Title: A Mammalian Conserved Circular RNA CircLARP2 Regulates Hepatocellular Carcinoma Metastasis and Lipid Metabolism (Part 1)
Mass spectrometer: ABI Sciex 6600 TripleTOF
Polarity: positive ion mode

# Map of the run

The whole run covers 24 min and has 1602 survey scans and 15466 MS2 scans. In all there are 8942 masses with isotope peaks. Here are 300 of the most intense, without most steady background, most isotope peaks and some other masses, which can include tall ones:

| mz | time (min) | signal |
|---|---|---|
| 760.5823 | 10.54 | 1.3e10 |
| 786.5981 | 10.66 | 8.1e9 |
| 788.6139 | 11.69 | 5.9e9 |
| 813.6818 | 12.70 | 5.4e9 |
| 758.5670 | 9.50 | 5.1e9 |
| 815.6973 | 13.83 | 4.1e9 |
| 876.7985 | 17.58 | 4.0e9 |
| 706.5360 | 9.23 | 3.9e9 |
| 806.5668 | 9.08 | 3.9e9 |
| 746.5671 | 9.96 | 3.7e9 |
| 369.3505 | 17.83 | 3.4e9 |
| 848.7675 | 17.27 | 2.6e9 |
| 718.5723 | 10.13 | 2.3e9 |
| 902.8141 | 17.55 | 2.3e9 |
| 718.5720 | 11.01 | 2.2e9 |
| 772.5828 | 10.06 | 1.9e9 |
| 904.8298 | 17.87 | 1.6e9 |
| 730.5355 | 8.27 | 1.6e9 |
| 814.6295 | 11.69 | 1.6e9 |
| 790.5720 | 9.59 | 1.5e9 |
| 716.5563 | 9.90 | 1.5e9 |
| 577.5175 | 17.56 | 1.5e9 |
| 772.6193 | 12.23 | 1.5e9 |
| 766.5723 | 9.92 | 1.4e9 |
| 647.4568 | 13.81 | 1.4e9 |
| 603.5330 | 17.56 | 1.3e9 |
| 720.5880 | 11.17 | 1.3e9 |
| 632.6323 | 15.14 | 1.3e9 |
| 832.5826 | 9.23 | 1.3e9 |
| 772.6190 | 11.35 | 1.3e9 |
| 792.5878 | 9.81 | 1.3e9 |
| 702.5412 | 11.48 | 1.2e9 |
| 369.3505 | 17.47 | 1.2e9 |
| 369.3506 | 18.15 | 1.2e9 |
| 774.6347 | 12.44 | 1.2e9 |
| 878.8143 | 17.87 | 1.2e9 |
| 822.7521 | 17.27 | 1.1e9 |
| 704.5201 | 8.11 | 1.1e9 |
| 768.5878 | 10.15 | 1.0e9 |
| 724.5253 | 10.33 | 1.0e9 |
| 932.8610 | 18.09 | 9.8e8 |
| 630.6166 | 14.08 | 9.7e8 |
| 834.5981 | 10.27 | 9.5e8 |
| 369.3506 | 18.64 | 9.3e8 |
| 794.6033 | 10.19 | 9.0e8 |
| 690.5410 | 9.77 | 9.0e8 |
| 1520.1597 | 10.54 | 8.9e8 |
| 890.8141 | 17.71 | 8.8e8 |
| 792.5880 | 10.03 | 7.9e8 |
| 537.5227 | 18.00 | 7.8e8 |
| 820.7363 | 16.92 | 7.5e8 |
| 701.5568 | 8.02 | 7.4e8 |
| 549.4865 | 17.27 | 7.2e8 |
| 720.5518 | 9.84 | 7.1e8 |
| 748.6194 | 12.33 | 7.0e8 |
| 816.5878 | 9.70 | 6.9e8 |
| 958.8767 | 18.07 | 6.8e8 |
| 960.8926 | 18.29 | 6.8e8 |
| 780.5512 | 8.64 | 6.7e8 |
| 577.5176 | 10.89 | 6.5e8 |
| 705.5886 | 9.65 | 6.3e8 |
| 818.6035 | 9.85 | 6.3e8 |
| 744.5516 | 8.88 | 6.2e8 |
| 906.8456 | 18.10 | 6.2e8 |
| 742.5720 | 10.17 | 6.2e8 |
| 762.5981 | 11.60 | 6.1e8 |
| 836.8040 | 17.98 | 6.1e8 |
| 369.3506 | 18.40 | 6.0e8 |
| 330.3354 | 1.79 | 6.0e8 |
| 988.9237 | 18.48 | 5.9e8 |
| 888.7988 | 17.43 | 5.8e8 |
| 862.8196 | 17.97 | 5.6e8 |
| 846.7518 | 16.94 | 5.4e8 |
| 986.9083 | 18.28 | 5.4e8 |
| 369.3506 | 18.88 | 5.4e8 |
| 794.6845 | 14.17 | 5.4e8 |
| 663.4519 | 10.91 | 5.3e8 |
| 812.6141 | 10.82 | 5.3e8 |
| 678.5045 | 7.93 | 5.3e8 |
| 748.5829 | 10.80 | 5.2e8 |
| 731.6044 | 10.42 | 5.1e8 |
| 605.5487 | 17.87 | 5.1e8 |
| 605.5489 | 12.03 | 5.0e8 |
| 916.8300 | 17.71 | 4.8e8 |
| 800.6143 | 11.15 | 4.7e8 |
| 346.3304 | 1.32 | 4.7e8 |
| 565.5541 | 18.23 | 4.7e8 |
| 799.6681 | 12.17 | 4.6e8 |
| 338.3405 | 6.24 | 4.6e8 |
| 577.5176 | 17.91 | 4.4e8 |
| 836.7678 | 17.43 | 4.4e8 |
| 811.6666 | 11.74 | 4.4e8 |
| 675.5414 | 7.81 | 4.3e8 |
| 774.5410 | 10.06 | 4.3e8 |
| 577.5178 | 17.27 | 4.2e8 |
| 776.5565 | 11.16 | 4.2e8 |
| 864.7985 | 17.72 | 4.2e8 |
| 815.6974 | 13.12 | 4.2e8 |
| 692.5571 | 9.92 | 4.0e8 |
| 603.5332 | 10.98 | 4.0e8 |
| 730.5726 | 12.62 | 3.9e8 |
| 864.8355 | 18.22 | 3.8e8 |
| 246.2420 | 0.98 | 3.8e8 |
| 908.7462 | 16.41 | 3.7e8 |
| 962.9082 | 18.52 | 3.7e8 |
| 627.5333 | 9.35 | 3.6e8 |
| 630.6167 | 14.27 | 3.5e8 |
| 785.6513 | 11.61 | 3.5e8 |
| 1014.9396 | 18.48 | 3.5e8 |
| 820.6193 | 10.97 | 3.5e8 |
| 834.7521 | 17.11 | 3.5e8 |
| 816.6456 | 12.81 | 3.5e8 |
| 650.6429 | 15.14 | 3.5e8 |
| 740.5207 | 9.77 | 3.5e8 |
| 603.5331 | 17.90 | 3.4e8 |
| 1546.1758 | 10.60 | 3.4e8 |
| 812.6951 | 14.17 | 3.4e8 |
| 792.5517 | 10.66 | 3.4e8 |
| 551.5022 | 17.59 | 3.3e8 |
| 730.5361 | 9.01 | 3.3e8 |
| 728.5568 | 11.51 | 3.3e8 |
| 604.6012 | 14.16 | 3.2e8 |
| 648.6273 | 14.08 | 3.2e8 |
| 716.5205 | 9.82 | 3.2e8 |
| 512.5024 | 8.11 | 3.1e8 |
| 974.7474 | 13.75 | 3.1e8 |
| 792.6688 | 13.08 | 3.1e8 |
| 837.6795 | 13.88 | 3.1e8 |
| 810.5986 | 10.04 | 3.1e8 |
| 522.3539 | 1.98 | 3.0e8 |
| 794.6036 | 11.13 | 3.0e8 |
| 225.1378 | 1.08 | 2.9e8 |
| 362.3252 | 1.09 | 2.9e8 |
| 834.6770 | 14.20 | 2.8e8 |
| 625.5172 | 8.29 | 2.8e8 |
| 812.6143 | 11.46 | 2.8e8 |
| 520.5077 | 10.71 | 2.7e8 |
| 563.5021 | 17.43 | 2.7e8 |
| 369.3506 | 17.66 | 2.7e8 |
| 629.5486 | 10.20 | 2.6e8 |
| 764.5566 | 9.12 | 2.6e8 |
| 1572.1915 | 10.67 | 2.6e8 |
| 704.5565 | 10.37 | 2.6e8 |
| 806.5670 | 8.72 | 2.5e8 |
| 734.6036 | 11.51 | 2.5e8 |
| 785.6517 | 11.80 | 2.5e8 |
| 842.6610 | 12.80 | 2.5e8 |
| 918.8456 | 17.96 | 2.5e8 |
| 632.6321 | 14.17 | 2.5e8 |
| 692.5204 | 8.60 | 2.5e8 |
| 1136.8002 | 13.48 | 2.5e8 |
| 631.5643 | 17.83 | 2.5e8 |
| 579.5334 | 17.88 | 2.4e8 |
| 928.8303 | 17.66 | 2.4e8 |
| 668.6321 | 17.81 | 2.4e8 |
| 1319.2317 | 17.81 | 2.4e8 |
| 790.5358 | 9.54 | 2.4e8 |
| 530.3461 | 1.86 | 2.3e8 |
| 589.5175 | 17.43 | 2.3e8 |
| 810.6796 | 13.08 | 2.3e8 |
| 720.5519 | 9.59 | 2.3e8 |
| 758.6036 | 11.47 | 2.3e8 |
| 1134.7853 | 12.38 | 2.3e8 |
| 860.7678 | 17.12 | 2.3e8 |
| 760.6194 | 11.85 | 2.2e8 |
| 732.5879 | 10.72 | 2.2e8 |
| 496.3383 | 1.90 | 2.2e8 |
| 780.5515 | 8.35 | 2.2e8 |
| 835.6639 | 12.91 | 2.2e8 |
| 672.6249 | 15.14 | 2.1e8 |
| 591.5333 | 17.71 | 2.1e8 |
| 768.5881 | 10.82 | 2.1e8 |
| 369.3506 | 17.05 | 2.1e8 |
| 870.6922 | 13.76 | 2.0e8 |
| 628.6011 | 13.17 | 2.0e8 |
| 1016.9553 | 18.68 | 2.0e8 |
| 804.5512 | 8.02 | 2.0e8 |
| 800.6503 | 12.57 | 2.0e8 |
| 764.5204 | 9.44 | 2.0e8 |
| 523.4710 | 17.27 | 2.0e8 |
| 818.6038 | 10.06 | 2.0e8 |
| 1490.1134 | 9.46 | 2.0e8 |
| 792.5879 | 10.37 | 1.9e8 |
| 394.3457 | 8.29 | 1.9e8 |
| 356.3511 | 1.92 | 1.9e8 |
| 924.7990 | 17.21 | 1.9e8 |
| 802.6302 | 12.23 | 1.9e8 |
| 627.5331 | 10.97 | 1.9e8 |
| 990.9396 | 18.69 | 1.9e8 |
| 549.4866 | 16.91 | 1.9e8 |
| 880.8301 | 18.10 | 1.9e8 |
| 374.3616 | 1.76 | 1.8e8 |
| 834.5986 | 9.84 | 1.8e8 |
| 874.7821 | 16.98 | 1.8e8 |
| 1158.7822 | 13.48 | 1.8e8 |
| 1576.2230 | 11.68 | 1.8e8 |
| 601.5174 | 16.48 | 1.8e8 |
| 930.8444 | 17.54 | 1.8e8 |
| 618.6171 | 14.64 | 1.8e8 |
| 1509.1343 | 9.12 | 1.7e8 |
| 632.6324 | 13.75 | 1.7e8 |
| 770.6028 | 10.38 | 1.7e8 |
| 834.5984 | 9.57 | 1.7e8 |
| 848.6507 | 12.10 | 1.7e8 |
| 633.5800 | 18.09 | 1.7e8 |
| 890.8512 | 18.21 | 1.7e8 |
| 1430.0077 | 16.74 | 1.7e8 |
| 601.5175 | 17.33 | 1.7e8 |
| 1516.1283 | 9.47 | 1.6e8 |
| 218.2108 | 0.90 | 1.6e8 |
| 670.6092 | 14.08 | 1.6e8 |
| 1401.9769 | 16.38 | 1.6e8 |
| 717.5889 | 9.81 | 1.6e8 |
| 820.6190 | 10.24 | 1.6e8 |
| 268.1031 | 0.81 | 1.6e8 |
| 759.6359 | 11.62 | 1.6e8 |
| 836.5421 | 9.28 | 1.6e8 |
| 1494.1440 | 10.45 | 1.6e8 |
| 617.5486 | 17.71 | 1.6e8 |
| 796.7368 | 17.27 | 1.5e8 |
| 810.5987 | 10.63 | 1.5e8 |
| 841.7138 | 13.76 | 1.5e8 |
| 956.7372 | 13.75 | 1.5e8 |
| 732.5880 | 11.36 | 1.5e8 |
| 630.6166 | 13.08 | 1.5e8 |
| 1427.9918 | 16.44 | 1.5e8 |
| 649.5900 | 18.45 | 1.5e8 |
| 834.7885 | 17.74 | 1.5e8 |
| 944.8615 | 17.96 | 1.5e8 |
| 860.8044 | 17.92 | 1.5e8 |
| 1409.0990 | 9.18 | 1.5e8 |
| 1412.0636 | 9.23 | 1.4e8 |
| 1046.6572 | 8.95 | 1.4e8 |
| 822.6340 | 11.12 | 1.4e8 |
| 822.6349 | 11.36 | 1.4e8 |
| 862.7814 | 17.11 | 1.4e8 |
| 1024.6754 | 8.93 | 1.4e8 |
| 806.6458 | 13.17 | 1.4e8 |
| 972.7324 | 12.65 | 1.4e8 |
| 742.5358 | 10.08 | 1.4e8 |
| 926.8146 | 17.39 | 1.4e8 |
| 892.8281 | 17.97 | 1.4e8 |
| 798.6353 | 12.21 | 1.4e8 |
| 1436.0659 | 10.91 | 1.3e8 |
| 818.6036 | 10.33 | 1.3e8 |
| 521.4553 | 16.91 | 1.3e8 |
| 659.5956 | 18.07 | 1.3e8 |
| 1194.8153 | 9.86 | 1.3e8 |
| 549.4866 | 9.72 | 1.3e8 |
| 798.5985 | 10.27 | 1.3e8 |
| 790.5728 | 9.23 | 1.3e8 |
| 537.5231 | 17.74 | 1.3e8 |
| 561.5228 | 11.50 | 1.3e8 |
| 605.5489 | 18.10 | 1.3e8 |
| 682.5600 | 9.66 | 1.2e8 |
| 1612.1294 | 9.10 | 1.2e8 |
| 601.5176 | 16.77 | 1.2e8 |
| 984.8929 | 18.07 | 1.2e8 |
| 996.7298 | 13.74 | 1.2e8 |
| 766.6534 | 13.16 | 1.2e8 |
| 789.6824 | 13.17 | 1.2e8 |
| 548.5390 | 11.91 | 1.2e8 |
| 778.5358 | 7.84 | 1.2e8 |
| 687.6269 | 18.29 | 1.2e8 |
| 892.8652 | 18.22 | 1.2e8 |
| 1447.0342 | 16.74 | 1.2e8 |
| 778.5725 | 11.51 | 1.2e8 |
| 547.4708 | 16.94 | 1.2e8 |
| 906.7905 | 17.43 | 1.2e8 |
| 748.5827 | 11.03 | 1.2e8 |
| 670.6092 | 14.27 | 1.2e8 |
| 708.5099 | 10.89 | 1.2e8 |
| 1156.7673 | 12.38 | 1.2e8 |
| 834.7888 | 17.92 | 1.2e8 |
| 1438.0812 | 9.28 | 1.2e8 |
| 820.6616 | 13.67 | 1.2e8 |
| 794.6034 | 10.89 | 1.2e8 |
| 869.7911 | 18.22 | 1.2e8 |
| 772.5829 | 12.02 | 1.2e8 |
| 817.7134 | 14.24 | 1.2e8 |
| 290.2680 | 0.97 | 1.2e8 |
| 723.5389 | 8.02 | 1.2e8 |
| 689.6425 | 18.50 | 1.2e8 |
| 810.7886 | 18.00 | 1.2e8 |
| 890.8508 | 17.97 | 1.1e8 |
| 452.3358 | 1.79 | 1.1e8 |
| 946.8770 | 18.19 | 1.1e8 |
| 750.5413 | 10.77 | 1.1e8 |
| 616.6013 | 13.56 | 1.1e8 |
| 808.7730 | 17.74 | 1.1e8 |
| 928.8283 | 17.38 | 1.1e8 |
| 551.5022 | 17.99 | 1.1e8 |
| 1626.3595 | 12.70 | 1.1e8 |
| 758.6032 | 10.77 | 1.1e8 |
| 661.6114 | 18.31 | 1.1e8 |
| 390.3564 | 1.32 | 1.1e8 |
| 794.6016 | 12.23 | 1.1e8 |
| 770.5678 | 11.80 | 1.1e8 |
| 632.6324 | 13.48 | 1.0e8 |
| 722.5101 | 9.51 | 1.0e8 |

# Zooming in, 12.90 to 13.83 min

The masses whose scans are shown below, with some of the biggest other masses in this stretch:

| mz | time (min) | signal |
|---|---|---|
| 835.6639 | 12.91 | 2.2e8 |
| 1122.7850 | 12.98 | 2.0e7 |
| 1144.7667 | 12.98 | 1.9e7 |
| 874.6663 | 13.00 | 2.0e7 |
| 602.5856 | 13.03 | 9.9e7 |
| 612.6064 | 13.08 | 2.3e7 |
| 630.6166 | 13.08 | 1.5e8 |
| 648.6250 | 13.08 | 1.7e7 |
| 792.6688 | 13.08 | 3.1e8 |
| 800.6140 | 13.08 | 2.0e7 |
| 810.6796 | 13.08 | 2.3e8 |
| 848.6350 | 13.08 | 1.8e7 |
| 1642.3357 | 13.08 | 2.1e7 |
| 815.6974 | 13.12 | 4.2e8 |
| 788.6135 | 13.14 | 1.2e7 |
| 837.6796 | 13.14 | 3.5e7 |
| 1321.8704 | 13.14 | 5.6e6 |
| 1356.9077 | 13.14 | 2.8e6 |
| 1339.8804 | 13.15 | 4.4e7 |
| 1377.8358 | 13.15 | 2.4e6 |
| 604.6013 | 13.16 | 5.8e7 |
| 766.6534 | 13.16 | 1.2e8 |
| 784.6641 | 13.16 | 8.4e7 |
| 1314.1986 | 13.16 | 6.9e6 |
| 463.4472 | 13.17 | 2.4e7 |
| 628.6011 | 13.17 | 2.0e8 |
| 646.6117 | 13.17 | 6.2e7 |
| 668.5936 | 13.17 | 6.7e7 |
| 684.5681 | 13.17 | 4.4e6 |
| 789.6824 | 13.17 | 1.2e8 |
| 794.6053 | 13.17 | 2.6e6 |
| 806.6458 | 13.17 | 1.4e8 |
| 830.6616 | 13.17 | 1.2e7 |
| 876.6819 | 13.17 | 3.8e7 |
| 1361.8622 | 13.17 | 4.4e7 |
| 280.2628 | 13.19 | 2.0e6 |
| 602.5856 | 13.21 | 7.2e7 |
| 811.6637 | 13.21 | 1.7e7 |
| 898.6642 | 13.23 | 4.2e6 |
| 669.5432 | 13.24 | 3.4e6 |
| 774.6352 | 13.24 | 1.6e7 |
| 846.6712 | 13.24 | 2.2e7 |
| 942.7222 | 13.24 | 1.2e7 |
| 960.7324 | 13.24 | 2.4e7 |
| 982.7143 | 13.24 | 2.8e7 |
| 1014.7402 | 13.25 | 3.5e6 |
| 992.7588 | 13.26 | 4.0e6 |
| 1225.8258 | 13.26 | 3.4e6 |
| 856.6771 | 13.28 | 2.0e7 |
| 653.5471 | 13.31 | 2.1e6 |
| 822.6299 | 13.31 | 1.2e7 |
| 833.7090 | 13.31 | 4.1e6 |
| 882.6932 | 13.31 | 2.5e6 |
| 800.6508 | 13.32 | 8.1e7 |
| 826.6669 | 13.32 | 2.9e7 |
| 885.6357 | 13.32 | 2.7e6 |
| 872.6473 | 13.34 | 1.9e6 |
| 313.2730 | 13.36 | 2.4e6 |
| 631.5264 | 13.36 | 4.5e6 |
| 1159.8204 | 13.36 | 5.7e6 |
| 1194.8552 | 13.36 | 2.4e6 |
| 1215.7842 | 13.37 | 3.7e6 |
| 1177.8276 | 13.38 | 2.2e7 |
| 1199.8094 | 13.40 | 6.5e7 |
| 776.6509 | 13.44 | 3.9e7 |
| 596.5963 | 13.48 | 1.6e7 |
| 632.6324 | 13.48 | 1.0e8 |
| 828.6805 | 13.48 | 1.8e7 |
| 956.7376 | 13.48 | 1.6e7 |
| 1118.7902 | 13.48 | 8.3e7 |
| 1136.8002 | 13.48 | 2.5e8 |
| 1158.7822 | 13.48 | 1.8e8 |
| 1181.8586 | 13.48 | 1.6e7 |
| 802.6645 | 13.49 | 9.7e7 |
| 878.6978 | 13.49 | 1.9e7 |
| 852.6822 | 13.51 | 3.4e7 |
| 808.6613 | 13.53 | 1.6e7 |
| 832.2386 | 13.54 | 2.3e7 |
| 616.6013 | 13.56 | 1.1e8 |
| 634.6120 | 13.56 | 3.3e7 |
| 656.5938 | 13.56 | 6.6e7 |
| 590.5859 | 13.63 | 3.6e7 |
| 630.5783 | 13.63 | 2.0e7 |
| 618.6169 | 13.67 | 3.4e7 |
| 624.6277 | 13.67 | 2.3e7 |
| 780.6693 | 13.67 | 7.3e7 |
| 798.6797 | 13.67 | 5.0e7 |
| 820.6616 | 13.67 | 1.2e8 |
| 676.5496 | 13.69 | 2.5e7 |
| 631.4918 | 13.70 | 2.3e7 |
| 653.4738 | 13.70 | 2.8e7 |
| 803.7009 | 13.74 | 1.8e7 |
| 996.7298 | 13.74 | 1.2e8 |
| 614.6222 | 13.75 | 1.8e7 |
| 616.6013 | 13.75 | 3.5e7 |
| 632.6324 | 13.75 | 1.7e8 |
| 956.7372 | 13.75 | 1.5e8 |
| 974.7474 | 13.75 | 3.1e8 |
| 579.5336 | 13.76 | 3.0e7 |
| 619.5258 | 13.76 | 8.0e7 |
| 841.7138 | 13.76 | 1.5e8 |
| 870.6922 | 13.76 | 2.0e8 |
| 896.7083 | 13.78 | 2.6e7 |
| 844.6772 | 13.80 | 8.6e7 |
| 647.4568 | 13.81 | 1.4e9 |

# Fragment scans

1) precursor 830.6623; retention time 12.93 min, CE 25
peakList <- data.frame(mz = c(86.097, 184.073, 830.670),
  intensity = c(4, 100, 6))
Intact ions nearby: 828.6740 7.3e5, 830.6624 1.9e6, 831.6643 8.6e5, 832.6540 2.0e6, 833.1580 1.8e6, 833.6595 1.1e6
Ion formula C47H93NO8P+; adduct and structure open. Likely class: Glycerophospholipids.
Peak assignments: 830.670 = C47H93NO8P+ precursor; 184.073 = C5H15NO4P+

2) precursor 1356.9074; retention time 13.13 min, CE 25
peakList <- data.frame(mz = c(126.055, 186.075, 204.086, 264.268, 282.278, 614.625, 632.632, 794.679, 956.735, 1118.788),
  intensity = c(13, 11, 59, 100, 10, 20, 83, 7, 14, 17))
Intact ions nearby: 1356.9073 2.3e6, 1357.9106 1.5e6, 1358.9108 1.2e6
[M+NH4]+ of C68H126N2O23; a weak lead is CCCCCCCCCCCCCC=CC(O)C(COC1OC(CO)C(OC2OC(CO)C(O)C(OC3OC(CO)C(OC4OC(CO)C(O)C(O)C4O)C(O)C3NC(C)=O)C2O)C(O)C1O)NC(=O)CCCCCCCCCCCCCCCCCCCCCCC or something close to it.
Peak assignments: 1118.788 = C55H112N3O19+; 956.735 = C49H102N3O14+; 264.268 = C18H34N+; 204.086 = C8H14NO5+; 186.075 = C8H12NO4+; 126.055 = C6H8NO2+

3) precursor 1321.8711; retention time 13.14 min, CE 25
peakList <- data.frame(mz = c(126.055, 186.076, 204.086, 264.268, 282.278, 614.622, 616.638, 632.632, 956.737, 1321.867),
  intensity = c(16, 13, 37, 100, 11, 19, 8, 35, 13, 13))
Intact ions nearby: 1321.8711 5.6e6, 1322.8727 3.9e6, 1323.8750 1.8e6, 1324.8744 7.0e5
Appears at about the same time as scan 2, and together they fit one molecule, C68H126N2O23, as [M+NH4]+ there and [M+H-H2O]+ here. [M+H-H2O]+ of C68H126N2O23; a weak lead is GA1 d18:1/24:0, CCCCCCCCCCCCCC=CC(O)C(COC1OC(CO)C(OC2OC(CO)C(OC3OC(CO)C(O)C(OC4OC(CO)C(O)C(O)C4O)C3NC(C)=O)C(O)C2O)C(O)C1O)NC(=O)CCCCCCCCCCCCCCCCCCCCCCC or something close to it.
Peak assignments: 1321.867 = C68H125N2O22+ precursor; 282.278 = C18H36NO+; 264.268 = C18H34N+; 204.086 = C8H14NO5+; 186.076 = C8H12NO4+; 126.055 = C6H8NO2+

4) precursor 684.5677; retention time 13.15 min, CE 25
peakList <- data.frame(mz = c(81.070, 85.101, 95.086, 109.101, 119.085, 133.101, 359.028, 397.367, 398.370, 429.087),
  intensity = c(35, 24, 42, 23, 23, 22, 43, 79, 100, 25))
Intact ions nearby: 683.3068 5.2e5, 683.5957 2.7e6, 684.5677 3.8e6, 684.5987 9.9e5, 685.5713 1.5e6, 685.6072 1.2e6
Ion formula C42H79KNO3+; adduct and structure open. This ion alone may not settle the call.
Peak assignments: 397.367 = C25H49O3+; 133.101 = C10H13+; 119.085 = C9H11+; 109.101 = C8H13+; 95.086 = C7H11+; 85.101 = C6H13+; 81.070 = C6H9+

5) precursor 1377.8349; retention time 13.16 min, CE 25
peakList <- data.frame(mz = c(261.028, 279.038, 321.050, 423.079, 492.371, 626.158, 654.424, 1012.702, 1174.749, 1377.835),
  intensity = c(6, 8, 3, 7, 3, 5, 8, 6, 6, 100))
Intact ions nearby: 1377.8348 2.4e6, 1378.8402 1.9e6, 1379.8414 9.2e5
Elutes with scan 2, and the two masses fit one molecule, C68H126N2O23, as [M+NH4]+ there and [M+K]+ here. That would make the ion C68H126KN2O23+.
Peak assignments: 1377.835 = C68H126KN2O23+ precursor; 1174.749 = C61H108NO20+; 492.371 = C32H48N2O2+•; 321.050 = C12H14KN2O6+; 279.038 = C10H12KN2O5+; 261.028 = C10H10KN2O4+

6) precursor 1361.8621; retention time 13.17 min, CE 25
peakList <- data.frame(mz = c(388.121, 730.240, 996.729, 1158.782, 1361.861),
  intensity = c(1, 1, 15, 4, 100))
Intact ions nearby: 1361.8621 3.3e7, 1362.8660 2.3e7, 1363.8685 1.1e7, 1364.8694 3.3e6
Appears at about the same time as scan 2, and together they fit one molecule, C68H126N2O23, as [M+NH4]+ there and [M+Na]+ here. So this ion is probably C68H126N2NaO23+.
Ranked candidates for C68H126N2O23 [M+Na]+: iGb4Cer d18:1/24:0, CCCCCCCCCCCCCC=CC(O)C(COC1OC(CO)C(OC2OC(CO)C(O)C(OC3OC(CO)C(O)C(OC4OC(CO)C(O)C(O)C4NC(C)=O)C3O)C2O)C(O)C1O)NC(=O)CCCCCCCCCCCCCCCCCCCCCCC, p=0.05; Gb4Cer d18:1/24:0, CCCCCCCCCCCCCC=CC(O)C(COC1OC(CO)C(OC2OC(CO)C(OC3OC(CO)C(O)C(OC4OC(CO)C(O)C(O)C4NC(C)=O)C3O)C(O)C2O)C(O)C1O)NC(=O)CCCCCCCCCCCCCCCCCCCCCCC, p=0.05; something else, p=0.90
Peak assignments: 1361.861 = C68H126N2NaO23+ precursor; 996.729 = C54H103NNaO13+

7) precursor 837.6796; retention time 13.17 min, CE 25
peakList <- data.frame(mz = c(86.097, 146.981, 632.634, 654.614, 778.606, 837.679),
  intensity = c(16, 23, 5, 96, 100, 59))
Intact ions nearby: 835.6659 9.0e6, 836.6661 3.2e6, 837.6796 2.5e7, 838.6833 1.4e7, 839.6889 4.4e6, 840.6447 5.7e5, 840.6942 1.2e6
Ion formula C47H95N2NaO6P+; adduct and structure open.

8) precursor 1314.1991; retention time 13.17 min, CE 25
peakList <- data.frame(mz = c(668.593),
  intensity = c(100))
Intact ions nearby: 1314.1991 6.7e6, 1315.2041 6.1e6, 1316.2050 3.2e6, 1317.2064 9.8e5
Comes out with scan 4, and the two masses fit one molecule, C42H79NO3, as [M+K]+ there and [2M+Na]+ here. So this ion is probably C84H158N2NaO6+.

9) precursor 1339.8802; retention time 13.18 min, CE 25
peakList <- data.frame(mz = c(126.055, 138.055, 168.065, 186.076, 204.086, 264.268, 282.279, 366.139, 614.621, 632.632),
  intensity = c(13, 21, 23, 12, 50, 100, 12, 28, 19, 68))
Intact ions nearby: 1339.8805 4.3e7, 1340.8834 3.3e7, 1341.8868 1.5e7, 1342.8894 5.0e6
Elutes with scan 2, and the two masses fit one molecule, C68H126N2O23, as [M+NH4]+ there and [M+H]+ here. So this ion is probably C68H127N2O23+.
Ranked candidates for C68H126N2O23 [M+H]+: Gb4Cer d18:1/24:0, CCCCCCCCCCCCCC=CC(O)C(COC1OC(CO)C(OC2OC(CO)C(OC3OC(CO)C(O)C(OC4OC(CO)C(O)C(O)C4NC(C)=O)C3O)C(O)C2O)C(O)C1O)NC(=O)CCCCCCCCCCCCCCCCCCCCCCC, p=0.07; iGb4Cer d18:1/24:0, CCCCCCCCCCCCCC=CC(O)C(COC1OC(CO)C(OC2OC(CO)C(O)C(OC3OC(CO)C(O)C(OC4OC(CO)C(O)C(O)C4NC(C)=O)C3O)C2O)C(O)C1O)NC(=O)CCCCCCCCCCCCCCCCCCCCCCC, p=0.05; something else, p=0.88
Peak assignments: 366.139 = C14H24NO10+; 282.279 = C18H36NO+; 264.268 = C18H34N+; 204.086 = C8H14NO5+; 186.076 = C8H12NO4+; 168.065 = C8H10NO3+; 138.055 = C7H8NO2+; 126.055 = C6H8NO2+

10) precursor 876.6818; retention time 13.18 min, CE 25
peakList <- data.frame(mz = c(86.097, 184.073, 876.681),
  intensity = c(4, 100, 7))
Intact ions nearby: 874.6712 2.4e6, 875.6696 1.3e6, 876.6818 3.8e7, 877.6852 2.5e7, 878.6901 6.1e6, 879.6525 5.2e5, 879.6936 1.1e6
Probably PC O-44:6, C52H94NO7P, as [M+H]+.
Peak assignments: 876.681 = C52H95NO7P+ precursor; 184.073 = C5H15NO4P+

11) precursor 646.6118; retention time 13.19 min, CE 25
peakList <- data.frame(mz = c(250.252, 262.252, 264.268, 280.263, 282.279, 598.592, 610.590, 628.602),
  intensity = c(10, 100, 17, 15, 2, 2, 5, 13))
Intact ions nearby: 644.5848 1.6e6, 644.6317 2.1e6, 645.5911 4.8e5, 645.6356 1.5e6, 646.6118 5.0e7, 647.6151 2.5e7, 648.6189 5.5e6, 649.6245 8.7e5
Elutes with scan 4, and together they fit one molecule, C42H79NO3, as [M+K]+ there and [M+H]+ here. Lipid Cer 42:3;O2 (C42H79NO3, [M+H]+); chains and positions are not fixed.
Peak assignments: 628.602 = C42H78NO2+; 280.263 = C18H34NO+; 264.268 = C18H34N+; 262.252 = C18H32N+; 250.252 = C17H32N+

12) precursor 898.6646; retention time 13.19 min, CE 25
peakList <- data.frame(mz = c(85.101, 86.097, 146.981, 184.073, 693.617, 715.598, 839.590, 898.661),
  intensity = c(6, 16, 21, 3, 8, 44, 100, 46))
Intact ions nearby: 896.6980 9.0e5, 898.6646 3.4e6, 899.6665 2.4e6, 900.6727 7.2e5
Ion formula probably C52H94NNaO7P+.

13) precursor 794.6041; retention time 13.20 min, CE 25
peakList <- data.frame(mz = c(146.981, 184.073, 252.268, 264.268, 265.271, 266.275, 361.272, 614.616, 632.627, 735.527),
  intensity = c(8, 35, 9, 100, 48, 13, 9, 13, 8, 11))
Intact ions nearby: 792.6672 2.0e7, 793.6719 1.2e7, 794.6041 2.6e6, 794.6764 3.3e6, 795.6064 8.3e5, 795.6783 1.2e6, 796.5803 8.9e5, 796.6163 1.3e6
Probably PC O-36:2, C44H86NO7P, as [M+Na]+. This ion alone may not settle the call. The spectrum may be mixed.
Peak assignments: 361.272 = C21H38NaO3+; 264.268 = C18H34N+; 252.268 = C17H34N+; 146.981 = C2H5NaO4P+

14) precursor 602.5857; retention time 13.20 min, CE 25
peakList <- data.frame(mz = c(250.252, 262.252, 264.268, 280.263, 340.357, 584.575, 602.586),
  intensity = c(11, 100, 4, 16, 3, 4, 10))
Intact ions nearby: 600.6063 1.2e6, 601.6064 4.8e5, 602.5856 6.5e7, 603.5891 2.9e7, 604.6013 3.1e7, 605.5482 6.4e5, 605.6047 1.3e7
A weak lead: Cer 40:2;O2, C40H77NO3, [M+H-H2O]+.
Peak assignments: 602.586 = C40H76NO2+ precursor; 280.263 = C18H34NO+; 264.268 = C18H34N+; 262.252 = C18H32N+; 250.252 = C17H32N+

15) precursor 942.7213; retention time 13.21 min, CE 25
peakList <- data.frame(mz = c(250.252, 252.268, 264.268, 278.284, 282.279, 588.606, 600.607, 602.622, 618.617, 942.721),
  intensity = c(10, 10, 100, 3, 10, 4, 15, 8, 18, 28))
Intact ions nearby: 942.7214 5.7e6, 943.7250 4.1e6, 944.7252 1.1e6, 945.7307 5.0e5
Probably Hex2Cer 41:1;O2, C53H101NO13, as [M+H-H2O]+.
Peak assignments: 942.721 = C53H100NO12+ precursor; 618.617 = C41H80NO2+; 602.622 = C41H80NO+; 600.607 = C41H78NO+; 282.279 = C18H36NO+; 264.268 = C18H34N+; 252.268 = C17H34N+; 250.252 = C17H32N+

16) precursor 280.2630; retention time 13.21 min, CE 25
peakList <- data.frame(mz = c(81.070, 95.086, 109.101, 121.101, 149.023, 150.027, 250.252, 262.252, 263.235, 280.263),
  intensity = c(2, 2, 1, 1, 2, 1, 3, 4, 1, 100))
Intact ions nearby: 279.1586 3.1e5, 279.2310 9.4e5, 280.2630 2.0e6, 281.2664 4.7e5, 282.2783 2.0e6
Comes out with scan 11, which has this ion among its fragments, so it may be a piece formed before the scan. From this scan alone: A weak lead: SPB 18:2;O2, C18H35NO2, [M+H-H2O]+.
Peak assignments: 280.263 = C18H34NO+ precursor; 262.252 = C18H32N+; 250.252 = C17H32N+; 121.101 = C9H13+; 109.101 = C8H13+; 95.086 = C7H11+; 81.070 = C6H9+

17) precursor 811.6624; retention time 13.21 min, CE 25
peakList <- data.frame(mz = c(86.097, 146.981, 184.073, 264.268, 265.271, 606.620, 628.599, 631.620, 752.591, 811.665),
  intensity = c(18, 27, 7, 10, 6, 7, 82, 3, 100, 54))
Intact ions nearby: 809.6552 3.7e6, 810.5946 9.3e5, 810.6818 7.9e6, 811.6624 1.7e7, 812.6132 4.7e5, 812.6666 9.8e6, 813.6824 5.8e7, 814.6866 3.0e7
Probably SM 40:0;O2, C45H93N2O6P, as [M+Na]+.
Peak assignments: 811.665 = C45H93N2NaO6P+ precursor; 752.591 = C42H84NNaO6P+; 628.599 = C40H79NNaO2+; 606.620 = C40H80NO2+; 264.268 = C18H34N+; 146.981 = C2H5NaO4P+; 86.097 = C5H12N+

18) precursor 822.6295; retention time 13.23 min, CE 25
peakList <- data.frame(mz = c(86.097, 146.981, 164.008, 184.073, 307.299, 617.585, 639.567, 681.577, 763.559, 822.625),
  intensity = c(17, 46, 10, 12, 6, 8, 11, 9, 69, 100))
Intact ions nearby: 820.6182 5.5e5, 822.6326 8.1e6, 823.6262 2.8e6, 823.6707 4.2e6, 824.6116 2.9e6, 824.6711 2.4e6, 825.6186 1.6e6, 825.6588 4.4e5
Mass differences fit C3H9N to 763.559. Low-mass fragments fit 86.097 C5H12N+.

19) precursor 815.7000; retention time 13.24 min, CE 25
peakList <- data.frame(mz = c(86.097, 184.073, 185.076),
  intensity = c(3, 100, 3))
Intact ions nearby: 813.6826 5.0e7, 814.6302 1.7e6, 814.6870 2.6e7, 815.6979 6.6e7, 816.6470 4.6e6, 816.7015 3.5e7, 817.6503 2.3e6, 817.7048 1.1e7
Lipid SM 42:1;O2 (C47H95N2O6P, [M+H]+); chains and positions are not fixed.
Peak assignments: 184.073 = C5H15NO4P+

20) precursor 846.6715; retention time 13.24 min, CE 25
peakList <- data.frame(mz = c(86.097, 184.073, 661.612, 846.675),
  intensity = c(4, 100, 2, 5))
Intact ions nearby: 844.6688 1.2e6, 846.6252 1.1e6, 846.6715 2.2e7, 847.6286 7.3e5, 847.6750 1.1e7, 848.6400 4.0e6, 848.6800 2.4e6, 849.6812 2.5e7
Ion formula probably C49H94NNaO6P+. This ion alone may not settle the call.

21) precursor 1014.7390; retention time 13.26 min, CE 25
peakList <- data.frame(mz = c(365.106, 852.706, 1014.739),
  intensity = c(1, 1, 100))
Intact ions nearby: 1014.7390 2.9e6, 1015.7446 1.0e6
Ion C54H105NNaO14+, likely [M+Na]+ of C54H105NO14; structure open. Likely class: Sphingolipids. This ion alone may not settle the call.
Peak assignments: 1014.739 = C54H105NNaO14+ precursor; 365.106 = C12H22NaO11+

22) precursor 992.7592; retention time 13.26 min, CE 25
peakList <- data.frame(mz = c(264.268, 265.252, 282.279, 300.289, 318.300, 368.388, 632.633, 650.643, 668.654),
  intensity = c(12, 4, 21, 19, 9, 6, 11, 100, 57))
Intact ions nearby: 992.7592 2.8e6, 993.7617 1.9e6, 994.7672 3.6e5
Comes out with scan 21, and the two masses fit one molecule, C54H105NO14, as [M+Na]+ there and [M+H]+ here. The ion is then C54H106NO14+.
Peak assignments: 668.654 = C42H86NO4+; 650.643 = C42H84NO3+; 632.633 = C42H82NO2+; 368.388 = C24H50NO+; 318.300 = C18H40NO3+; 300.289 = C18H38NO2+; 282.279 = C18H36NO+; 264.268 = C18H34N+

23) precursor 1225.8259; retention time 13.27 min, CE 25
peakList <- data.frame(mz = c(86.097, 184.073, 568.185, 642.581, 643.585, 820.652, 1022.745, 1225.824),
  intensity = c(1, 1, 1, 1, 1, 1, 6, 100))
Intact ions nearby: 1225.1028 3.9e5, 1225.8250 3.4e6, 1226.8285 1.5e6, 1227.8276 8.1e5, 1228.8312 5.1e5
[M+Na]+ of C64H118N2O18; a weak lead is CCCCCCCCC=CCCCCCCCCCCCCCCCC(=O)NC(COC1OC(CO)C(OC2OC(CO)C(O)C(OC3OC(CO)C(O)C(O)C3NC(C)=O)C2O)C(O)C1O)C(O)C=CCCCCCCCCCCCCC or something close to it.
Peak assignments: 1225.824 = C64H118N2NaO18+ precursor; 820.652 = C45H90NO11+; 86.097 = C5H12N+

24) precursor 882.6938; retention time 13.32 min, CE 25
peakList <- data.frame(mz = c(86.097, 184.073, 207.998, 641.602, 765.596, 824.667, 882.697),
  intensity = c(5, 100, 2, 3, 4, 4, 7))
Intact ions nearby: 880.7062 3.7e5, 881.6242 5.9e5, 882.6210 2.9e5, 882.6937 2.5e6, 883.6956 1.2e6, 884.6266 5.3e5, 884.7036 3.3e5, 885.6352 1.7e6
Ion formula probably C51H97NO8P+. Likely class: Glycerophospholipids.
Peak assignments: 882.697 = C51H97NO8P+ precursor; 765.596 = C49H82O4P+; 184.073 = C5H15NO4P+; 86.097 = C5H12N+

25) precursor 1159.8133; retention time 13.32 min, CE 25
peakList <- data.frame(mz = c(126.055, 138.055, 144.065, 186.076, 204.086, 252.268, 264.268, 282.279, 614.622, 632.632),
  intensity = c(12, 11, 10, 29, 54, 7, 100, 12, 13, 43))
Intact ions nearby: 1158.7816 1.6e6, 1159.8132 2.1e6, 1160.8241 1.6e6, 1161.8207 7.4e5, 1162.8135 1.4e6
Ion formula probably C62H115N2O17+.
Peak assignments: 282.279 = C18H36NO+; 264.268 = C18H34N+; 252.268 = C17H34N+; 204.086 = C8H14NO5+; 186.076 = C8H12NO4+; 144.065 = C6H10NO3+; 138.055 = C7H8NO2+; 126.055 = C6H8NO2+

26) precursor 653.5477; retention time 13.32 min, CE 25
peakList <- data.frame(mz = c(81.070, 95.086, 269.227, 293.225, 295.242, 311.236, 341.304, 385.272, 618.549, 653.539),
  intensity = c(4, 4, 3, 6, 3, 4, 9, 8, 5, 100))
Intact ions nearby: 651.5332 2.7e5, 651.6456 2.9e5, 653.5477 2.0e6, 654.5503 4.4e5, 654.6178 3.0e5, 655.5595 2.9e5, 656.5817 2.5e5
Low-mass fragments fit 95.086 C7H11+, 81.070 C6H9+.

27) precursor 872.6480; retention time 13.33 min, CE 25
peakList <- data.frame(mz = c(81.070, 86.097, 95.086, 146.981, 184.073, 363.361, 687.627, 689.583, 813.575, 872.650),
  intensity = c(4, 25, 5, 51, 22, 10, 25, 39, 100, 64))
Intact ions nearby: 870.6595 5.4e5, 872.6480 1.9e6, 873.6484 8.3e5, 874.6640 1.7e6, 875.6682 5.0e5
Ion C50H92NNaO7P+, likely [M+Na]+ of C50H92NO7P; structure open.
Peak assignments: 872.650 = C50H92NNaO7P+ precursor; 813.575 = C47H83NaO7P+; 363.361 = C25H47O+; 146.981 = C2H5NaO4P+; 95.086 = C7H11+; 86.097 = C5H12N+; 81.070 = C6H9+

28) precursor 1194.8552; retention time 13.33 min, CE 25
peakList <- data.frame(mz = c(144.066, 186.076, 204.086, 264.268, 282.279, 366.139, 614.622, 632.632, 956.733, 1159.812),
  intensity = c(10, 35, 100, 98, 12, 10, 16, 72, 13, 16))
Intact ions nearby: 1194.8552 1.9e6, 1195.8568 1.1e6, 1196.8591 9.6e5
[M+NH4]+ of C62H116N2O18; a weak lead is CCCCCCCCCCCCCC=CC(O)C(COC1OC(CO)C(OC2OC(CO)C(O)C(OC3OC(CO)C(O)C(O)C3NC(C)=O)C2O)C(O)C1O)NC(=O)CCCCCCCCCCCCCCCCCCCCCCC or something close to it.
Ranked candidates for C62H116N2O18 [M+NH4]+: CCCCCCCCCCCCCC=CC(O)C(COC1OC(CO)C(OC2OC(CO)C(O)C(OC3OC(CO)C(O)C(O)C3NC(C)=O)C2O)C(O)C1O)NC(=O)CCCCCCCCCCCCCCCCCCCCCCC, p=0.15; GA2 d18:1/24:0, CCCCCCCCCCCCCC=CC(O)C(COC1OC(CO)C(OC2OC(CO)C(OC3OC(CO)C(O)C(O)C3NC(C)=O)C(O)C2O)C(O)C1O)NC(=O)CCCCCCCCCCCCCCCCCCCCCCC, p=0.06; something else, p=0.79
Peak assignments: 366.139 = C14H24NO10+; 282.279 = C18H36NO+; 264.268 = C18H34N+; 204.086 = C8H14NO5+; 186.076 = C8H12NO4+; 144.066 = C6H10NO3+

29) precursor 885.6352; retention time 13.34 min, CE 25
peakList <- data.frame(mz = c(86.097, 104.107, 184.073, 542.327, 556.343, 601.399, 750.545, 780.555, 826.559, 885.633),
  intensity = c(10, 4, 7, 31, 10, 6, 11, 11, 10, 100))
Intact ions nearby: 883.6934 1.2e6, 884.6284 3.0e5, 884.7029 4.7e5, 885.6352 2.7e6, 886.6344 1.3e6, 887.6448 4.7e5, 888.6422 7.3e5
Low-mass fragments fit 104.107 C5H14NO+, 86.097 C5H12N+.

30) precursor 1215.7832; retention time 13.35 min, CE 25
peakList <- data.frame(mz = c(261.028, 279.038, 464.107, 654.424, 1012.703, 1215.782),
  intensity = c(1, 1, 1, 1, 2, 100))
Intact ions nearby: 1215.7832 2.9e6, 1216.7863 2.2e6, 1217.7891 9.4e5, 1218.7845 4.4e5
Appears at about the same time as scan 28, and the two masses fit one molecule, C62H116N2O18, as [M+NH4]+ there and [M+K]+ here. So this ion is probably C62H116KN2O18+.
Peak assignments: 1215.782 = C62H116KN2O18+ precursor; 279.038 = C10H12KN2O5+; 261.028 = C10H10KN2O4+

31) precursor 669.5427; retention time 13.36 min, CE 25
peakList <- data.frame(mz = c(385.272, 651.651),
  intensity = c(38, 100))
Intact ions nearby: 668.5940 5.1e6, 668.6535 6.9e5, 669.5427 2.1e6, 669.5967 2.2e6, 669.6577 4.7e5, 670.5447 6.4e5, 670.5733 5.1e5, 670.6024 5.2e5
Ion formula probably C43H73O5+. The spectrum may be mixed.

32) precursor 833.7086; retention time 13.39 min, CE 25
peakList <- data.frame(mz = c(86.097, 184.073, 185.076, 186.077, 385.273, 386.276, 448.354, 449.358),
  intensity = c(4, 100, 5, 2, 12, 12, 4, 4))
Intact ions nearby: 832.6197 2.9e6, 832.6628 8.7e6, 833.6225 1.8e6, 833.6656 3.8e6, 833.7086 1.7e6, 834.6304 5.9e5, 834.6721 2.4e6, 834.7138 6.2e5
Ion C47H98N2O7P+, likely [M+H]+ of C47H97N2O7P; structure open. The spectrum may be mixed.
Peak assignments: 448.354 = C24H51NO4P+; 184.073 = C5H15NO4P+; 86.097 = C5H12N+

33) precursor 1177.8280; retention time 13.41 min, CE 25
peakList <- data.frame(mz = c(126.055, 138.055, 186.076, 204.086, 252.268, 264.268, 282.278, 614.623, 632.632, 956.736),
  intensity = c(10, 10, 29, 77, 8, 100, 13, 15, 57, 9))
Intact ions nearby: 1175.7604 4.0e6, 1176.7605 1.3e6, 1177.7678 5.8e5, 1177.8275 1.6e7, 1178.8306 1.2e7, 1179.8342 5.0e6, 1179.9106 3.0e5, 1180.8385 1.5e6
Appears at about the same time as scan 28, and the two masses fit one molecule, C62H116N2O18, as [M+NH4]+ there and [M+H]+ here. [M+H]+ of C62H116N2O18; a weak lead is CCCCCCCCCCCCCC=CC(O)C(COC1OC(CO)C(OC2OC(CO)C(O)C(OC3OC(CO)C(O)C(O)C3NC(C)=O)C2O)C(O)C1O)NC(=O)CCCCCCCCCCCCCCCCCCCCCCC or something close to it. Likely class: Sphingolipids.
Ranked candidates for C62H116N2O18 [M+H]+: CCCCCCCCCCCCCC=CC(O)C(COC1OC(CO)C(OC2OC(CO)C(O)C(OC3OC(CO)C(O)C(O)C3NC(C)=O)C2O)C(O)C1O)NC(=O)CCCCCCCCCCCCCCCCCCCCCCC, p=0.21; GA2 d18:1/24:0, CCCCCCCCCCCCCC=CC(O)C(COC1OC(CO)C(OC2OC(CO)C(OC3OC(CO)C(O)C(O)C3NC(C)=O)C(O)C2O)C(O)C1O)NC(=O)CCCCCCCCCCCCCCCCCCCCCCC, p=0.11; something else, p=0.68
Peak assignments: 282.278 = C18H36NO+; 264.268 = C18H34N+; 252.268 = C17H34N+; 204.086 = C8H14NO5+; 186.076 = C8H12NO4+; 138.055 = C7H8NO2+; 126.055 = C6H8NO2+

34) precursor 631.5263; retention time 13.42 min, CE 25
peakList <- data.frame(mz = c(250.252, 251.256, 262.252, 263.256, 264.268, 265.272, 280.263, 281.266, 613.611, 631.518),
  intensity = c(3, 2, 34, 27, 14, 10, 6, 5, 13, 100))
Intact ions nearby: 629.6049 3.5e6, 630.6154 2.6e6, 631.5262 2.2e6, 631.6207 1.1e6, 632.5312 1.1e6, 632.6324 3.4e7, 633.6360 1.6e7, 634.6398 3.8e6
No confident match or formula.

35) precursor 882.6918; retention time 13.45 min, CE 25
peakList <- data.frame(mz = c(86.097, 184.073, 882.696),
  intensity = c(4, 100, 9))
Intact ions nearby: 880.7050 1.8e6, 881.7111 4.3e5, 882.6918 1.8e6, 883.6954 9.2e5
Ion formula probably C51H97NO8P+.
Peak assignments: 882.696 = C51H97NO8P+ precursor; 184.073 = C5H15NO4P+; 86.097 = C5H12N+

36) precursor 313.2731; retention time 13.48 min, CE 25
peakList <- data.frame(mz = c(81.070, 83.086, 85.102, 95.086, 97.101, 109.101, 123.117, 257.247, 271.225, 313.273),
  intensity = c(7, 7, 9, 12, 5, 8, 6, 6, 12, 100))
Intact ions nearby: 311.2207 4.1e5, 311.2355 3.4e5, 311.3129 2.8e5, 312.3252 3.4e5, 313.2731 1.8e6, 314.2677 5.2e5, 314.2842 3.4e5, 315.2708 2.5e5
Ion formula C19H37O3+; adduct and structure open.
Peak assignments: 313.273 = C19H37O3+ precursor; 257.247 = C16H33O2+; 123.117 = C9H15+; 109.101 = C8H13+; 97.101 = C7H13+; 95.086 = C7H11+; 85.102 = C6H13+; 83.086 = C6H11+; 81.070 = C6H9+

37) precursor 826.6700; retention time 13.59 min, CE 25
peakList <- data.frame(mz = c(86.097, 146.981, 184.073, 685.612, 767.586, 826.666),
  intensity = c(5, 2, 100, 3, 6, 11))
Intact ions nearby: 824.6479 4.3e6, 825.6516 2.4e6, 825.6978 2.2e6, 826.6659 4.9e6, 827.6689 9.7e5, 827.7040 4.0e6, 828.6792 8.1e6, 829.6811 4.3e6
Ion C48H93NO7P+, likely [M+H]+ of C48H92NO7P; structure open.
Peak assignments: 826.666 = C48H93NO7P+ precursor; 184.073 = C5H15NO4P+; 86.097 = C5H12N+

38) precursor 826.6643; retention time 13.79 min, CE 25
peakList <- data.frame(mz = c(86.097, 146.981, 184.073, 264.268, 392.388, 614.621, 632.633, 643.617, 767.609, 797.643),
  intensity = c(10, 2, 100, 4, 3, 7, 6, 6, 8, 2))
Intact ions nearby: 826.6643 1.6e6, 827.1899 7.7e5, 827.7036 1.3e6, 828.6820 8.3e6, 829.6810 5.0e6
Ion C48H93NO7P+, likely [M+H]+ of C48H92NO7P; structure open. Likely class: Glycerophospholipids.
Peak assignments: 632.633 = C42H82NO2+; 184.073 = C5H15NO4P+; 86.097 = C5H12N+

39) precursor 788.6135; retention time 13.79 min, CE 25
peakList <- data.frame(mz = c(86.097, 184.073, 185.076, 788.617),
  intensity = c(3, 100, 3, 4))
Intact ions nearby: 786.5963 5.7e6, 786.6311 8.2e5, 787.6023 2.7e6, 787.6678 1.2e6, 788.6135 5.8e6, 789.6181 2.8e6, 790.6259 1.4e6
Ion C44H87NO8P+, likely [M+H]+ of C44H86NO8P; structure open. Likely class: Glycerophospholipids.
Peak assignments: 788.617 = C44H87NO8P+ precursor; 184.073 = C5H15NO4P+

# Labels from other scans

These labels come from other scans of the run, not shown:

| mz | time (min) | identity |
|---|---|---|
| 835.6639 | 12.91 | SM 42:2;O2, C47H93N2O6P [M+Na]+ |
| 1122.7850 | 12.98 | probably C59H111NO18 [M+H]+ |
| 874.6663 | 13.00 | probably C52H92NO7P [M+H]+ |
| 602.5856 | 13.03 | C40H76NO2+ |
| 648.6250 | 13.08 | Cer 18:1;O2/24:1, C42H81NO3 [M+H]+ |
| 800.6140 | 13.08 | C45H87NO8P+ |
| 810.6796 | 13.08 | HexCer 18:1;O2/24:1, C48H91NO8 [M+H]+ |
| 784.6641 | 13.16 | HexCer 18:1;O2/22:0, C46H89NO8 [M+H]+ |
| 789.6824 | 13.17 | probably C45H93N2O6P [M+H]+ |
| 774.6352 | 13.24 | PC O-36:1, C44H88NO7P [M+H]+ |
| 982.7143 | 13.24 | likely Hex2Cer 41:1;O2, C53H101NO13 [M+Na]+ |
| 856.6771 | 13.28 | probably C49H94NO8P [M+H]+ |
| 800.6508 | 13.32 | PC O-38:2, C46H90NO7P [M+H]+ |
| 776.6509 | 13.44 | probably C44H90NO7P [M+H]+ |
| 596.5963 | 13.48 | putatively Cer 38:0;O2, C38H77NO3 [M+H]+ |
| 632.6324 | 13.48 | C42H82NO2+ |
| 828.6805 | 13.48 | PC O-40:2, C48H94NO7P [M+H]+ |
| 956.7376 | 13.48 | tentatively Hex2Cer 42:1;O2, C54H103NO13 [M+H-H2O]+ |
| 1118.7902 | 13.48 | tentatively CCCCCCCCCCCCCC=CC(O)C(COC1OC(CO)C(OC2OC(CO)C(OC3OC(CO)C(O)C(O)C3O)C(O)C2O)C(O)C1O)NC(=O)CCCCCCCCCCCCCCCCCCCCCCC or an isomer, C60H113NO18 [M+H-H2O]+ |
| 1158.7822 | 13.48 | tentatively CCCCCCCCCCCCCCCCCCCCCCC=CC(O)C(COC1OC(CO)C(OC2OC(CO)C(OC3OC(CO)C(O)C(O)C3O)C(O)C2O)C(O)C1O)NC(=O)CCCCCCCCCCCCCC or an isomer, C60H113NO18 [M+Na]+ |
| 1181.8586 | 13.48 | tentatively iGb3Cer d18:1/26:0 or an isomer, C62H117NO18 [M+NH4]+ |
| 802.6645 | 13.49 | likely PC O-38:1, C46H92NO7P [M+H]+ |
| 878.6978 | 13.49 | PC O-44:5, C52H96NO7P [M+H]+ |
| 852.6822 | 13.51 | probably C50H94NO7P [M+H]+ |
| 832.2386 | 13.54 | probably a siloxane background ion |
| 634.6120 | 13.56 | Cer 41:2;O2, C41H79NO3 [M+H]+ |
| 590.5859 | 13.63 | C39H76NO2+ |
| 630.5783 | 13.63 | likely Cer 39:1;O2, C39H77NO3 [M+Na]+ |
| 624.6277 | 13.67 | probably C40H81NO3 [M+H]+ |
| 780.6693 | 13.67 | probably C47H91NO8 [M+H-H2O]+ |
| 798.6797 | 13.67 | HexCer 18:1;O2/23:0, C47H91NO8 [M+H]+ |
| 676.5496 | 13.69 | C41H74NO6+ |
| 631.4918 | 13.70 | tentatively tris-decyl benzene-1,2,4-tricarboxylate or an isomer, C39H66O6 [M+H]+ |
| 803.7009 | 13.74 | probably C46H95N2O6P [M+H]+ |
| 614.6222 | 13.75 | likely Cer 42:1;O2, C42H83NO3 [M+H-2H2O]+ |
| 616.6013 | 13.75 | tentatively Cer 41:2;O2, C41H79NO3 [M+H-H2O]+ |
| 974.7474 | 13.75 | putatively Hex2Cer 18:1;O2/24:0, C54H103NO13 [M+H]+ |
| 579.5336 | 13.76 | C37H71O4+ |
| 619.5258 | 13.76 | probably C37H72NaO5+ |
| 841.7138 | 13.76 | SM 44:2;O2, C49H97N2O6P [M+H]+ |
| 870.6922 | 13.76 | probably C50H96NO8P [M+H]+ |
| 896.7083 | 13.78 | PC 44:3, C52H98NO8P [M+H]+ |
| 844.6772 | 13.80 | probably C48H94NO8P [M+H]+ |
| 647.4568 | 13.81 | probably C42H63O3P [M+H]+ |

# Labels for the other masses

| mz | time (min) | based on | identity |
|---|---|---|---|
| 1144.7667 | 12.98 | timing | probably [M+Na]+ of the molecule that gives 1122.7850 (C59H111NO18) |
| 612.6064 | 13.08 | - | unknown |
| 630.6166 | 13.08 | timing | probably [M+H-H2O]+ of the molecule that gives 648.6250 (Cer 18:1;O2/24:1) |
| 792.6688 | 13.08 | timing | probably [M+H-H2O]+ of the molecule that gives 810.6796 (HexCer 18:1;O2/24:1) |
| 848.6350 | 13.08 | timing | probably [M+K]+ of the molecule that gives 810.6796 (HexCer 18:1;O2/24:1) |
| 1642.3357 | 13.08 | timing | probably [2M+Na]+ of the molecule that gives 810.6796 (HexCer 18:1;O2/24:1) |
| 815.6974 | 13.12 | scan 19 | SM 42:1;O2, C47H95N2O6P [M+H]+ |
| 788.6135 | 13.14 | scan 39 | probably C44H86NO8P [M+H]+ |
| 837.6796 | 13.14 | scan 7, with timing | probably [M+Na]+ of the molecule that gives 815.6974 (SM 42:1;O2) |
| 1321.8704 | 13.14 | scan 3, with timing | probably [M+H-H2O]+ of the molecule that gives 1356.9077 (C68H126N2O23) |
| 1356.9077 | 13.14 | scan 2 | tentatively CCCCCCCCCCCCCC=CC(O)C(COC1OC(CO)C(OC2OC(CO)C(O)C(OC3OC(CO)C(OC4OC(CO)C(O)C(O)C4O)C(O)C3NC(C)=O)C2O)C(O)C1O)NC(=O)CCCCCCCCCCCCCCCCCCCCCCC or an isomer, C68H126N2O23 [M+NH4]+ |
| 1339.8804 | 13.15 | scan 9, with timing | probably [M+H]+ of the molecule that gives 1356.9077 (C68H126N2O23) |
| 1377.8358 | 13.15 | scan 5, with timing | probably [M+K]+ of the molecule that gives 1356.9077 (C68H126N2O23) |
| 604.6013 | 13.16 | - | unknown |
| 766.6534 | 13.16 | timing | probably [M+H-H2O]+ of the molecule that gives 784.6641 (HexCer 18:1;O2/22:0) |
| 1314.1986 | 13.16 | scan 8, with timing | probably [2M+Na]+ of the molecule that gives 646.6117 (Cer 42:3;O2) |
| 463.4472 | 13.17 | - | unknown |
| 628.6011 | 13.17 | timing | probably [M+H-H2O]+ of the molecule that gives 646.6117 (Cer 42:3;O2) |
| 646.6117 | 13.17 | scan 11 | Cer 42:3;O2, C42H79NO3 [M+H]+ |
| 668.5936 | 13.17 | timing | probably [M+Na]+ of the molecule that gives 646.6117 (Cer 42:3;O2) |
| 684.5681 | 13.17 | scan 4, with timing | probably [M+K]+ of the molecule that gives 646.6117 (Cer 42:3;O2) |
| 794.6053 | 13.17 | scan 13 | likely PC O-36:2, C44H86NO7P [M+Na]+ (the spectrum may be mixed) |
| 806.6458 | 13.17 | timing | probably [M+Na]+ of the molecule that gives 784.6641 (HexCer 18:1;O2/22:0) |
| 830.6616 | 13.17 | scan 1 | C47H93NO8P+ |
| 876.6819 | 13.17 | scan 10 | likely PC O-44:6, C52H94NO7P [M+H]+ |
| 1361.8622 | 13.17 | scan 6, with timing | probably [M+Na]+ of the molecule that gives 1356.9077 (C68H126N2O23) |
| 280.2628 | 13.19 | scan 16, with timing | tentatively SPB 18:2;O2, C18H35NO2 [M+H-H2O]+, though it may just be an in-source fragment of the molecule that gives 646.6117 (Cer 42:3;O2) |
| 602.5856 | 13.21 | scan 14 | tentatively Cer 40:2;O2, C40H77NO3 [M+H-H2O]+ |
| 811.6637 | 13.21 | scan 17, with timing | probably [M+Na]+ of the molecule that gives 789.6824 (C45H93N2O6P) |
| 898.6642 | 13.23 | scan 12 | tentatively C52H94NNaO7P+ |
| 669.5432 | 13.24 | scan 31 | tentatively C43H73O5+ (the spectrum may be mixed) |
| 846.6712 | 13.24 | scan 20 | tentatively C49H94NNaO6P+ |
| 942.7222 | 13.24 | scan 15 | likely Hex2Cer 41:1;O2, C53H101NO13 [M+H-H2O]+ |
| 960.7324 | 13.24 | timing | probably [M+H]+ of the molecule that gives 982.7143 (likely Hex2Cer 41:1;O2) |
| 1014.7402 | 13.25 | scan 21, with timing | probably [M+Na]+ of the molecule that gives 992.7588 (C54H105NO14) |
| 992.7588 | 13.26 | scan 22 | probably C54H105NO14 [M+H]+ |
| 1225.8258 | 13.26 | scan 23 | tentatively CCCCCCCCC=CCCCCCCCCCCCCCCCC(=O)NC(COC1OC(CO)C(OC2OC(CO)C(O)C(OC3OC(CO)C(O)C(O)C3NC(C)=O)C2O)C(O)C1O)C(O)C=CCCCCCCCCCCCCC or an isomer, C64H118N2O18 [M+Na]+ |
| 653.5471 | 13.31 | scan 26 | unknown |
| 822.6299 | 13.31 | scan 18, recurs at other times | unknown (perhaps background, or a peak's tail) |
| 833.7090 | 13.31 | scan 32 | probably C47H97N2O7P [M+H]+ (the spectrum may be mixed) |
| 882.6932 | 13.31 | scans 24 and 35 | tentatively C51H97NO8P+ |
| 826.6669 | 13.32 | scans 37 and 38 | probably C48H92NO7P [M+H]+ |
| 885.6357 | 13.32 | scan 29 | unknown |
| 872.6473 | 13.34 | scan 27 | probably C50H92NO7P [M+Na]+ |
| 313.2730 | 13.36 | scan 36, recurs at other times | C19H37O3+ (perhaps background, or a peak's tail) |
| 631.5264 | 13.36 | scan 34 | unknown |
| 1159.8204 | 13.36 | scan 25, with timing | probably [M+H-H2O]+ of the molecule that gives 1177.8276 (C62H116N2O18) |
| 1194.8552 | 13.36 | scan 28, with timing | probably [M+NH4]+ of the molecule that gives 1177.8276 (C62H116N2O18) |
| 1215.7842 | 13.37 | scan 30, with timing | probably [M+K]+ of the molecule that gives 1177.8276 (C62H116N2O18) |
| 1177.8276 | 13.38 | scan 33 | tentatively CCCCCCCCCCCCCC=CC(O)C(COC1OC(CO)C(OC2OC(CO)C(O)C(OC3OC(CO)C(O)C(O)C3NC(C)=O)C2O)C(O)C1O)NC(=O)CCCCCCCCCCCCCCCCCCCCCCC or an isomer, C62H116N2O18 [M+H]+ |
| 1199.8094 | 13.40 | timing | probably [M+Na]+ of the molecule that gives 1177.8276 (C62H116N2O18) |
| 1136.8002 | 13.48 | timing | probably [M+H]+ of the molecule that gives 1158.7822 (C60H113NO18) |
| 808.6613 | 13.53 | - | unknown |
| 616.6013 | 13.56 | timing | probably [M+H-H2O]+ of the molecule that gives 634.6120 (Cer 41:2;O2) |
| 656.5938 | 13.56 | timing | probably [M+Na]+ of the molecule that gives 634.6120 (Cer 41:2;O2) |
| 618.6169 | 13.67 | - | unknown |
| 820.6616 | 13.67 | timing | probably [M+Na]+ of the molecule that gives 798.6797 (HexCer 18:1;O2/23:0) |
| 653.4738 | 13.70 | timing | probably [M+Na]+ of the molecule that gives 631.4918 (tentatively tris-decyl benzene-1,2,4-tricarboxylate or an isomer) |
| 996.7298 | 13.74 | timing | probably [M+Na]+ of the molecule that gives 974.7474 (putatively Hex2Cer 18:1;O2/24:0) |
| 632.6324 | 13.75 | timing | probably [M+H-H2O]+ of the molecule that gives 614.6222 (likely Cer 42:1;O2) |
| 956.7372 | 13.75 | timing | probably [M+H-H2O]+ of the molecule that gives 974.7474 (putatively Hex2Cer 18:1;O2/24:0) |

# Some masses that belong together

- At 12.98 min, 2 masses probably come from one molecule, C59H111NO18: 1122.7850 [M+H]+ and 1144.7667 [M+Na]+.
- At 13.08 min, 4 masses probably come from one molecule, HexCer 18:1;O2/24:1 (C48H91NO8): 810.6796 [M+H]+, 848.6350 [M+K]+, 792.6688 [M+H-H2O]+ and 1642.3357 [2M+Na]+.
- At 13.08 min, 2 masses probably come from one molecule, Cer 18:1;O2/24:1 (C42H81NO3): 648.6250 [M+H]+ and 630.6166 [M+H-H2O]+.
- At 13.12 min, 2 masses probably come from one molecule, SM 42:1;O2 (C47H95N2O6P): 815.6974 [M+H]+ and 837.6796 [M+Na]+.
- At 13.14 min, 5 masses probably come from one molecule, tentatively CCCCCCCCCCCCCC=CC(O)C(COC1OC(CO)C(OC2OC(CO)C(O)C(OC3OC(CO)C(OC4OC(CO)C(O)C(O)C4O)C(O)C3NC(C)=O)C2O)C(O)C1O)NC(=O)CCCCCCCCCCCCCCCCCCCCCCC or an isomer (C68H126N2O23): 1356.9077 [M+NH4]+, 1339.8804 [M+H]+, 1361.8622 [M+Na]+, 1377.8358 [M+K]+ and 1321.8704 [M+H-H2O]+.
- At 13.16 min, 3 masses probably come from one molecule, HexCer 18:1;O2/22:0 (C46H89NO8): 784.6641 [M+H]+, 806.6458 [M+Na]+ and 766.6534 [M+H-H2O]+.
- At 13.17 min, 5 masses probably come from one molecule, Cer 42:3;O2 (C42H79NO3): 646.6117 [M+H]+, 668.5936 [M+Na]+, 684.5681 [M+K]+, 628.6011 [M+H-H2O]+ and 1314.1986 [2M+Na]+.
- At 13.17 min, 2 masses probably come from one molecule, C45H93N2O6P: 789.6824 [M+H]+ and 811.6637 [M+Na]+.
- At 13.24 min, 2 masses probably come from one molecule, likely Hex2Cer 41:1;O2 (C53H101NO13): 982.7143 [M+Na]+ and 960.7324 [M+H]+.
- At 13.26 min, 2 masses probably come from one molecule, C54H105NO14: 992.7588 [M+H]+ and 1014.7402 [M+Na]+.
- At 13.38 min, 5 masses probably come from one molecule, tentatively CCCCCCCCCCCCCC=CC(O)C(COC1OC(CO)C(OC2OC(CO)C(O)C(OC3OC(CO)C(O)C(O)C3NC(C)=O)C2O)C(O)C1O)NC(=O)CCCCCCCCCCCCCCCCCCCCCCC or an isomer (C62H116N2O18): 1177.8276 [M+H]+, 1199.8094 [M+Na]+, 1194.8552 [M+NH4]+, 1215.7842 [M+K]+ and 1159.8204 [M+H-H2O]+.
- At 13.48 min, 2 masses probably come from one molecule, tentatively CCCCCCCCCCCCCCCCCCCCCCC=CC(O)C(COC1OC(CO)C(OC2OC(CO)C(OC3OC(CO)C(O)C(O)C3O)C(O)C2O)C(O)C1O)NC(=O)CCCCCCCCCCCCCC or an isomer (C60H113NO18): 1158.7822 [M+Na]+ and 1136.8002 [M+H]+.
- At 13.56 min, 3 masses probably come from one molecule, Cer 41:2;O2 (C41H79NO3): 634.6120 [M+H]+, 656.5938 [M+Na]+ and 616.6013 [M+H-H2O]+.
- At 13.67 min, 2 masses probably come from one molecule, HexCer 18:1;O2/23:0 (C47H91NO8): 798.6797 [M+H]+ and 820.6616 [M+Na]+.
- At 13.70 min, 2 masses probably come from one molecule, tentatively tris-decyl benzene-1,2,4-tricarboxylate or an isomer (C39H66O6): 631.4918 [M+H]+ and 653.4738 [M+Na]+.
- At 13.75 min, 3 masses probably come from one molecule, putatively Hex2Cer 18:1;O2/24:0 (C54H103NO13): 974.7474 [M+H]+, 996.7298 [M+Na]+ and 956.7372 [M+H-H2O]+.
- At 13.75 min, 2 masses probably come from one molecule, likely Cer 42:1;O2 (C42H83NO3): 614.6222 [M+H-2H2O]+ and 632.6324 [M+H-H2O]+.